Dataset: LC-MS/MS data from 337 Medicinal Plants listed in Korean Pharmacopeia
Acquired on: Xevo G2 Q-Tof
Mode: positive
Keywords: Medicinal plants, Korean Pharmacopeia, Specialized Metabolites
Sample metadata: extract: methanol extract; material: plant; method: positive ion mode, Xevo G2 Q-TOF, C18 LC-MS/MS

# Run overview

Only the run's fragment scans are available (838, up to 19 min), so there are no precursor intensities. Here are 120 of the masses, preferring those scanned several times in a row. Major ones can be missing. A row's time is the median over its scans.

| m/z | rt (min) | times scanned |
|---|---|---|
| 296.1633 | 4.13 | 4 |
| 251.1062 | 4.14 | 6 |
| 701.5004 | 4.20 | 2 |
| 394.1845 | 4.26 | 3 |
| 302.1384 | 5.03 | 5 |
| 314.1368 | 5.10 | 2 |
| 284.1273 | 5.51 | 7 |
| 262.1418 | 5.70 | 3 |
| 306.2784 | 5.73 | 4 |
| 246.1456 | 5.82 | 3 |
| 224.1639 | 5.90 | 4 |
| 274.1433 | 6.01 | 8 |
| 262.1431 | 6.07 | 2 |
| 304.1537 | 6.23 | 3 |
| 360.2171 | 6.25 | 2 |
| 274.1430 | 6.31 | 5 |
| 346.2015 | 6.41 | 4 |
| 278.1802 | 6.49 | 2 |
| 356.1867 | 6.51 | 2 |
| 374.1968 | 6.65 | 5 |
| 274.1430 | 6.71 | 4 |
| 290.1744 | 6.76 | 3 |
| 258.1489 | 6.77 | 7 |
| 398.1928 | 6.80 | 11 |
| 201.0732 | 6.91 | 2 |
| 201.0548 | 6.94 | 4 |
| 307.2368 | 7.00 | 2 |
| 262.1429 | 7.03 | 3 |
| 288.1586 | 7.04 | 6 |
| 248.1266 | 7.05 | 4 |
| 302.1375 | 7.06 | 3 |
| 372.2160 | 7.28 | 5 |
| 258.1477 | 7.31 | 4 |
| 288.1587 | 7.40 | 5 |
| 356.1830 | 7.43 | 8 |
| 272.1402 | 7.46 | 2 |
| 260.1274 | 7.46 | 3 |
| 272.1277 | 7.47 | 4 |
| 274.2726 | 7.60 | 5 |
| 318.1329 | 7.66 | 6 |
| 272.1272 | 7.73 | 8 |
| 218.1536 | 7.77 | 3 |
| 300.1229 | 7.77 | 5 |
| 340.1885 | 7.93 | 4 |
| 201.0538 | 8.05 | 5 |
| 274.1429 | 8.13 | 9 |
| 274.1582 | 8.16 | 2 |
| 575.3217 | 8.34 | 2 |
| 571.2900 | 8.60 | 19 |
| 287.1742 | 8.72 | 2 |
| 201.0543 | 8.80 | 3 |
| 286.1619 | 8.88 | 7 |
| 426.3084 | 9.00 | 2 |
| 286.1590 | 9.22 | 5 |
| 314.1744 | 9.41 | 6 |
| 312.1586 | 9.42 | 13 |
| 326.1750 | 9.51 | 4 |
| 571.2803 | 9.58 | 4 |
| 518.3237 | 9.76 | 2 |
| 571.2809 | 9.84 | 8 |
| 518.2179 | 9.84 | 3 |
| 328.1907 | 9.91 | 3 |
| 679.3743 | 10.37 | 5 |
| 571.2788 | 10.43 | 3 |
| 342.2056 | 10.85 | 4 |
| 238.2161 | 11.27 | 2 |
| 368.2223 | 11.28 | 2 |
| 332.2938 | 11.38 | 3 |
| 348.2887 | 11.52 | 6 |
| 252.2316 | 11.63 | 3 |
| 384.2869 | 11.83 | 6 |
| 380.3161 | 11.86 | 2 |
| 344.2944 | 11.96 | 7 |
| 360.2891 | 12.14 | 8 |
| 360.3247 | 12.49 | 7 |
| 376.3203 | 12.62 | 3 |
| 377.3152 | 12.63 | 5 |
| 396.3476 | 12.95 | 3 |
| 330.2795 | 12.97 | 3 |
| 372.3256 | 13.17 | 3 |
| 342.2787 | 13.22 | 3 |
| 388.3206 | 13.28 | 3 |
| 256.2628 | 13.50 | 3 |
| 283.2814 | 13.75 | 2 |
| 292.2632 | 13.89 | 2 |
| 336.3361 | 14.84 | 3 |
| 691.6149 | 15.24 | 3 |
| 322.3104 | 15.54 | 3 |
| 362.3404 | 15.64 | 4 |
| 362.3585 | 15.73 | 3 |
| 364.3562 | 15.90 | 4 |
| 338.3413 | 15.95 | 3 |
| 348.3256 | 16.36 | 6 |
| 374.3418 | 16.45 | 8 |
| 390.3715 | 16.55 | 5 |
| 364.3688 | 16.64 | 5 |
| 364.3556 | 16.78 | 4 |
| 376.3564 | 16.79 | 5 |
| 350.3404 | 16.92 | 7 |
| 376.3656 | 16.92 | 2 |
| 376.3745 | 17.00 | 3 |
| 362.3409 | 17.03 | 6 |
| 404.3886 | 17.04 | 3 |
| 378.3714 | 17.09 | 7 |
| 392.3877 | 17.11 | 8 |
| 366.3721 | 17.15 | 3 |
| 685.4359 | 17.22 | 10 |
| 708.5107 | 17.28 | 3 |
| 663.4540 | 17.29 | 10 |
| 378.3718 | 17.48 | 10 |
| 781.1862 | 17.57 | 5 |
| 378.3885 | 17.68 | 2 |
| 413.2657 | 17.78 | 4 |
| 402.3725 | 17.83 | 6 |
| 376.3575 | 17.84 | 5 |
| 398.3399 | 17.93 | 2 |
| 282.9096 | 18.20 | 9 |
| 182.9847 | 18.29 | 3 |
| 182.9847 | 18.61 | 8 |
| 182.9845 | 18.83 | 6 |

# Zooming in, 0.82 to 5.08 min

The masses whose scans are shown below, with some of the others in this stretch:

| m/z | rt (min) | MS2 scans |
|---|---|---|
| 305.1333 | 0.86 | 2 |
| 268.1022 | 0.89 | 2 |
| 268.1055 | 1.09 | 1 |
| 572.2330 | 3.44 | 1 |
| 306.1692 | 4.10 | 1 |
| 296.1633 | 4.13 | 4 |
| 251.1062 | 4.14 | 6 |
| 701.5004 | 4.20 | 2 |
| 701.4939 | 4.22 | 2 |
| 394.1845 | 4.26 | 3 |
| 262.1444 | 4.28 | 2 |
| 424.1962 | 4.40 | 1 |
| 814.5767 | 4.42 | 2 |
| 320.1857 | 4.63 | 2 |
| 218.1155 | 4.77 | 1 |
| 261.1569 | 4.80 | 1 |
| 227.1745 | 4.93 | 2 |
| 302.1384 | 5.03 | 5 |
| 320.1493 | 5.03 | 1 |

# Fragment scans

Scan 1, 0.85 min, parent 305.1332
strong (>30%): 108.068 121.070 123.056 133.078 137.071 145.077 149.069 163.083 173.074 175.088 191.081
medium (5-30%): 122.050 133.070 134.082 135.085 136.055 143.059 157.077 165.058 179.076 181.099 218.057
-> [M+H]+ of C12H20N2O7; best candidate, uncertain: Deoxyfructosazine, OCC(O)C(O)Cc1cnc(C(O)C(O)C(O)CO)cn1.

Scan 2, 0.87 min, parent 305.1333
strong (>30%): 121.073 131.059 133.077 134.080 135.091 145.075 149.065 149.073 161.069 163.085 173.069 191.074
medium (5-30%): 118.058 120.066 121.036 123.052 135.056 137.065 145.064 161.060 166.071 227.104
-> [M+H]+ of C12H20N2O7; probably Deoxyfructosazine, OCC(O)C(O)Cc1cnc(C(O)C(O)C(O)CO)cn1 or a near isomer. Likely class: Diazines.
Chance of each structure for C12H20N2O7 [M+H]+:
- Deoxyfructosazine, OCC(O)C(O)Cc1cnc(C(O)C(O)C(O)CO)cn1 0.48
- OCC(O)C(O)Cc1cncc(C(O)C(O)C(O)CO)n1 0.10
- none of these 0.42

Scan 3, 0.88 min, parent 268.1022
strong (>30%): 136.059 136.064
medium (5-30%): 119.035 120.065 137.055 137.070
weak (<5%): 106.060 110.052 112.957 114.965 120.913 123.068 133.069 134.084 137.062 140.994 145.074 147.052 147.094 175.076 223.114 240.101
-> Losses from the precursor: C5H8O4 to 136.059. Ion C10H14N5O4+, likely [M+H]+ of C10H13N5O4; structure open. Likely class: Purine nucleosides.
Chance of each structure for C10H13N5O4 [M+H]+:
- Adenosine, Nc1ncnc2c1ncn2C1OC(CO)C(O)C1O 0.25
- 2-(hydroxymethyl)-5-(2-imino-1H-purin-9-yl)oxolane-3,4-diol, N=c1nc2c(c[nH]1)ncn2C1OC(CO)C(O)C1O 0.03
- none of these 0.72

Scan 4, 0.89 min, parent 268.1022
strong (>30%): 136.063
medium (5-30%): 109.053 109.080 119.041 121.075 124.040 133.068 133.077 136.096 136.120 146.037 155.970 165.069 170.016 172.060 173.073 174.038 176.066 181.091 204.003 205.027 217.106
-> Ion C10H14N5O4+, likely [M+H]+ of C10H13N5O4; structure open.
Chance of each structure for C10H13N5O4 [M+H]+:
- Adenosine, Nc1ncnc2c1ncn2C1OC(CO)C(O)C1O 0.25
- 2-(hydroxymethyl)-5-(2-imino-1H-purin-9-yl)oxolane-3,4-diol, N=c1nc2c(c[nH]1)ncn2C1OC(CO)C(O)C1O 0.03
- none of these 0.72

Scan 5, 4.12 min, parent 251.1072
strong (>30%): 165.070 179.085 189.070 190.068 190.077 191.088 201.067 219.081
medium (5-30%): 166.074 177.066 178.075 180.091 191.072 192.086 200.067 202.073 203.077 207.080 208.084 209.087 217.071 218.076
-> The ion is C17H15O2+.

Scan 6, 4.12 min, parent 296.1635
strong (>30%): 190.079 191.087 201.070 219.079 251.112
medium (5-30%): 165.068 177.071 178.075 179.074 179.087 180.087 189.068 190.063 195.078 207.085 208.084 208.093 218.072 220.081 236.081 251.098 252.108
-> The ion is C19H22NO2+. A better scan would help confirm this. Some main peaks are unassigned, so the spectrum may be mixed.

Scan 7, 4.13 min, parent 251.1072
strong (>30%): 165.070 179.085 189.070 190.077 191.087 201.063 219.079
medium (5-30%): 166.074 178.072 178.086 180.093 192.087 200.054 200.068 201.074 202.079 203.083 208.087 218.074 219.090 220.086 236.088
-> The ion is C17H15O2+.

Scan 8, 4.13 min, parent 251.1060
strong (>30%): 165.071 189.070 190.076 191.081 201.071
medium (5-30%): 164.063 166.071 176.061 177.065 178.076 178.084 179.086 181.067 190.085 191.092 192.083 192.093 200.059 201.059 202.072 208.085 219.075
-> Ion C17H15O2+, likely [M+H]+ of C17H14O2; structure open.

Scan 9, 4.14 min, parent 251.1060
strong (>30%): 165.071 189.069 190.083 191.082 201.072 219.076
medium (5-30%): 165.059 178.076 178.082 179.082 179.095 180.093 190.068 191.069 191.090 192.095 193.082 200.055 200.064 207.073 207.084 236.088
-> Ion C17H15O2+, likely [M+H]+ of C17H14O2; structure open. Some main peaks are unassigned, so the spectrum may be mixed.

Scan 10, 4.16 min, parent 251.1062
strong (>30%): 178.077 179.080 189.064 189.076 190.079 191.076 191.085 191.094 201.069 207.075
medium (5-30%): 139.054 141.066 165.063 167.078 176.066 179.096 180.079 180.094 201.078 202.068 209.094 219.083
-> Losses from the precursor: C2H2O to 209.094, C2H4O2 to 191.085. Ion formula probably C17H15O2+. Some main peaks are unassigned, so the spectrum may be mixed.

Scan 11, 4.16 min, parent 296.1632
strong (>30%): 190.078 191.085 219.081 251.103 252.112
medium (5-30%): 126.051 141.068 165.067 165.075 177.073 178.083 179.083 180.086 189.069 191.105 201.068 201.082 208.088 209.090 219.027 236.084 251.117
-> The ion is C19H22NO2+. Likely class: Aporphines.

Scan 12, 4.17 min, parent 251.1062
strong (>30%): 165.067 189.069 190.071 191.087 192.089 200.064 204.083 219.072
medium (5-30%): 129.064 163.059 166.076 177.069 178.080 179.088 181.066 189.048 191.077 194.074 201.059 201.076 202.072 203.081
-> The ion is C17H15O2+. Some main peaks are unassigned, so the spectrum may be mixed.

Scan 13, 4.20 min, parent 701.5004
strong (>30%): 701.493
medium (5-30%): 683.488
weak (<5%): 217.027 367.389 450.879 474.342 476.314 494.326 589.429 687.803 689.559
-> Losses from the precursor: H2O to 683.488. Ranked ion formulas (unconfirmed): C48H65N2O2+, score 0.19. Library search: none.

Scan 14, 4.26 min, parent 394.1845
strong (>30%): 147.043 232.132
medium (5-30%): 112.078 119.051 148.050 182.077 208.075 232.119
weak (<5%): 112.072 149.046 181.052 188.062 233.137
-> Losses from the precursor: C6H10O5 to 232.132. Ion C20H28NO7+, likely [M+H]+ of C20H27NO7; structure open. Likely class: Organooxygen compounds.
Chance of each structure for C20H27NO7 [M+H]+:
- O=C(C=Cc1ccc(OC2OC(CO)C(O)C(O)C2O)cc1)N1CCCCC1 (in silico) 0.23
- none of these 0.77

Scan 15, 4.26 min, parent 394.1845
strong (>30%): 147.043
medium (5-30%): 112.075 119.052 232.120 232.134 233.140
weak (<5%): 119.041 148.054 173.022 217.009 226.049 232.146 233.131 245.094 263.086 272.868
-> Losses from the precursor: C6H10O5 to 232.134. Ion C20H28NO7+, likely [M+H]+ of C20H27NO7; structure open. Likely class: Organooxygen compounds.
Chance of each structure for C20H27NO7 [M+H]+:
- O=C(C=Cc1ccc(OC2OC(CO)C(O)C(O)C2O)cc1)N1CCCCC1 (in silico) 0.23
- none of these 0.77

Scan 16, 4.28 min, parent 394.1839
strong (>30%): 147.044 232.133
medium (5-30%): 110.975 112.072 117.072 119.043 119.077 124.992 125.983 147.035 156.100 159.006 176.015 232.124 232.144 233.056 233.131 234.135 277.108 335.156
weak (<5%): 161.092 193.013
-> Losses from the precursor: C6H10O5 to 232.133. Ion C20H28NO7+, likely [M+H]+ of C20H27NO7; structure open. Likely class: Organooxygen compounds. A better scan would help confirm this.
Chance of each structure for C20H27NO7 [M+H]+:
- O=C(C=Cc1ccc(OC2OC(CO)C(O)C(O)C2O)cc1)N1CCCCC1 (in silico) 0.18
- none of these 0.82

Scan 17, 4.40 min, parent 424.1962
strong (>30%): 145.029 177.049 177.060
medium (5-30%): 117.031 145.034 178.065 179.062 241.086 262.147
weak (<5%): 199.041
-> No confident formula. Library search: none.

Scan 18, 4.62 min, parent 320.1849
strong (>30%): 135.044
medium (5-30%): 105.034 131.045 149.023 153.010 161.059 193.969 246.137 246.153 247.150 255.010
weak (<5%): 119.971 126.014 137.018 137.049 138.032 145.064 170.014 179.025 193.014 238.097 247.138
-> Ion formula probably C18H26NO4+.

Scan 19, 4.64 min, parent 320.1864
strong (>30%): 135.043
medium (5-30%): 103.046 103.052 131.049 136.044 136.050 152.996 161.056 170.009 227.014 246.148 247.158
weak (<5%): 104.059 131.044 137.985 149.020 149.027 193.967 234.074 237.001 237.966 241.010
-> Ion C18H26NO4+, likely [M+H]+ of C18H25NO4; structure open. A better scan would help confirm this.

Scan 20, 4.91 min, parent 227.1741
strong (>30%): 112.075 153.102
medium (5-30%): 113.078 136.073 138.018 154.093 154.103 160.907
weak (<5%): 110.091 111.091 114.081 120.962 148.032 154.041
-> Ion C12H23N2O2+, likely [M+H]+ of C12H22N2O2; structure open.

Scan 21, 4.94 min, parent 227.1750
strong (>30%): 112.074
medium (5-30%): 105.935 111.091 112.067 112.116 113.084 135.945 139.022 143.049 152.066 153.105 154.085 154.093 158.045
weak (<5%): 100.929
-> Ion C12H23N2O2+, likely [M+H]+ of C12H22N2O2; structure open. Some main peaks are unassigned, so the spectrum may be mixed.

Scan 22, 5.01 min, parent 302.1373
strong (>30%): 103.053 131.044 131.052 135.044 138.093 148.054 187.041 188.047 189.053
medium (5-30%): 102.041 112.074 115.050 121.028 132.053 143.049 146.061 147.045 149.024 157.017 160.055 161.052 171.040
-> Ion C17H20NO4+, likely [M+H]+ of C17H19NO4; structure open.
Chance of each structure for C17H19NO4 [M+H]+:
- O=C(C1OC1C=Cc1ccc2c(c1)OCO2)N1CCCCC1 0.14
- none of these 0.86

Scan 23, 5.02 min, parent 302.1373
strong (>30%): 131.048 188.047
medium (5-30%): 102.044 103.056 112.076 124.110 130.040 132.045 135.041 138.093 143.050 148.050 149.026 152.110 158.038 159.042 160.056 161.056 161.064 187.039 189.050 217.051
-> Ion C17H20NO4+, likely [M+H]+ of C17H19NO4; structure open. A better scan would help confirm this.
Chance of each structure for C17H19NO4 [M+H]+:
- O=C(C1OC1C=Cc1ccc2c(c1)OCO2)N1CCCCC1 0.11
- none of these 0.89

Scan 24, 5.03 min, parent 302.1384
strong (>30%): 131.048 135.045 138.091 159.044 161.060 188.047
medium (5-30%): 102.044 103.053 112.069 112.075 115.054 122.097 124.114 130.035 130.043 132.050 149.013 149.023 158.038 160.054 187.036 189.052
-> Ion C17H20NO4+, likely [M+H]+ of C17H19NO4; structure open. A better scan would help confirm this.
Chance of each structure for C17H19NO4 [M+H]+:
- O=C(C1OC1C=Cc1ccc2c(c1)OCO2)N1CCCCC1 0.11
- none of these 0.89

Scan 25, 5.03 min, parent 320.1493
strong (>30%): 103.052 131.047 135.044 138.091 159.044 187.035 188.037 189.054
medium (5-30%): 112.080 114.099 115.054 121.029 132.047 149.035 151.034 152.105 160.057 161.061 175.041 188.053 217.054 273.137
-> Ion C17H22NO5+, likely [M+H]+ of C17H21NO5; structure open.

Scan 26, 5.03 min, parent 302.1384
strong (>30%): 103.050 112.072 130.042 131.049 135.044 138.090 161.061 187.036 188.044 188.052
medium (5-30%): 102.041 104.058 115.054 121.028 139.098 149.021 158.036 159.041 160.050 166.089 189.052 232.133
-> Ion C17H20NO4+, likely [M+H]+ of C17H19NO4; structure open. A better scan would help confirm this.
Chance of each structure for C17H19NO4 [M+H]+:
- O=C(C1OC1C=Cc1ccc2c(c1)OCO2)N1CCCCC1 0.11
- none of these 0.89

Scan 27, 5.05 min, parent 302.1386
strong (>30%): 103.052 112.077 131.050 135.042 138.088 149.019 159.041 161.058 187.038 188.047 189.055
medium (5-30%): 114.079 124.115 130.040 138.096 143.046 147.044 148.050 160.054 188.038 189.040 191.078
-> Ion formula probably C17H20NO4+. Another ion of the same compound would help confirm this.

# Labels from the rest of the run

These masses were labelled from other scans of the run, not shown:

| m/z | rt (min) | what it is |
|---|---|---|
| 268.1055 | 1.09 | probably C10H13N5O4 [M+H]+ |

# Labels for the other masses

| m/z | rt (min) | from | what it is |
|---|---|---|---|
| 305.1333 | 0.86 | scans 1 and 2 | likely Deoxyfructosazine or an isomer, C12H20N2O7 [M+H]+ |
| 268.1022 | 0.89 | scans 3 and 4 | probably C10H13N5O4 [M+H]+ |
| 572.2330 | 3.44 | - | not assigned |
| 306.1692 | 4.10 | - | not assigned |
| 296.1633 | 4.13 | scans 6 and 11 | probably C19H22NO2+ (the spectrum may be mixed) |
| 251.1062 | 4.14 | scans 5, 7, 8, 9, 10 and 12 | probably C17H14O2 [M+H]+ |
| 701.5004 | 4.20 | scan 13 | not assigned |
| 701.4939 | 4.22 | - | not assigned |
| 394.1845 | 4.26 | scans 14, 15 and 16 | probably C20H27NO7 [M+H]+ |
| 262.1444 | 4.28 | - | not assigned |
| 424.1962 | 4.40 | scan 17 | not assigned |
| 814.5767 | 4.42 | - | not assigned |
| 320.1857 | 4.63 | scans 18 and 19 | probably C18H25NO4 [M+H]+ |
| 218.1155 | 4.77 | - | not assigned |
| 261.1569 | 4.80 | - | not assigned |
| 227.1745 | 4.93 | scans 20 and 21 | probably C12H22N2O2 [M+H]+ |
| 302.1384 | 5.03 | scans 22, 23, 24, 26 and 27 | probably C17H19NO4 [M+H]+ |
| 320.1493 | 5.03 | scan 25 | probably C17H21NO5 [M+H]+ |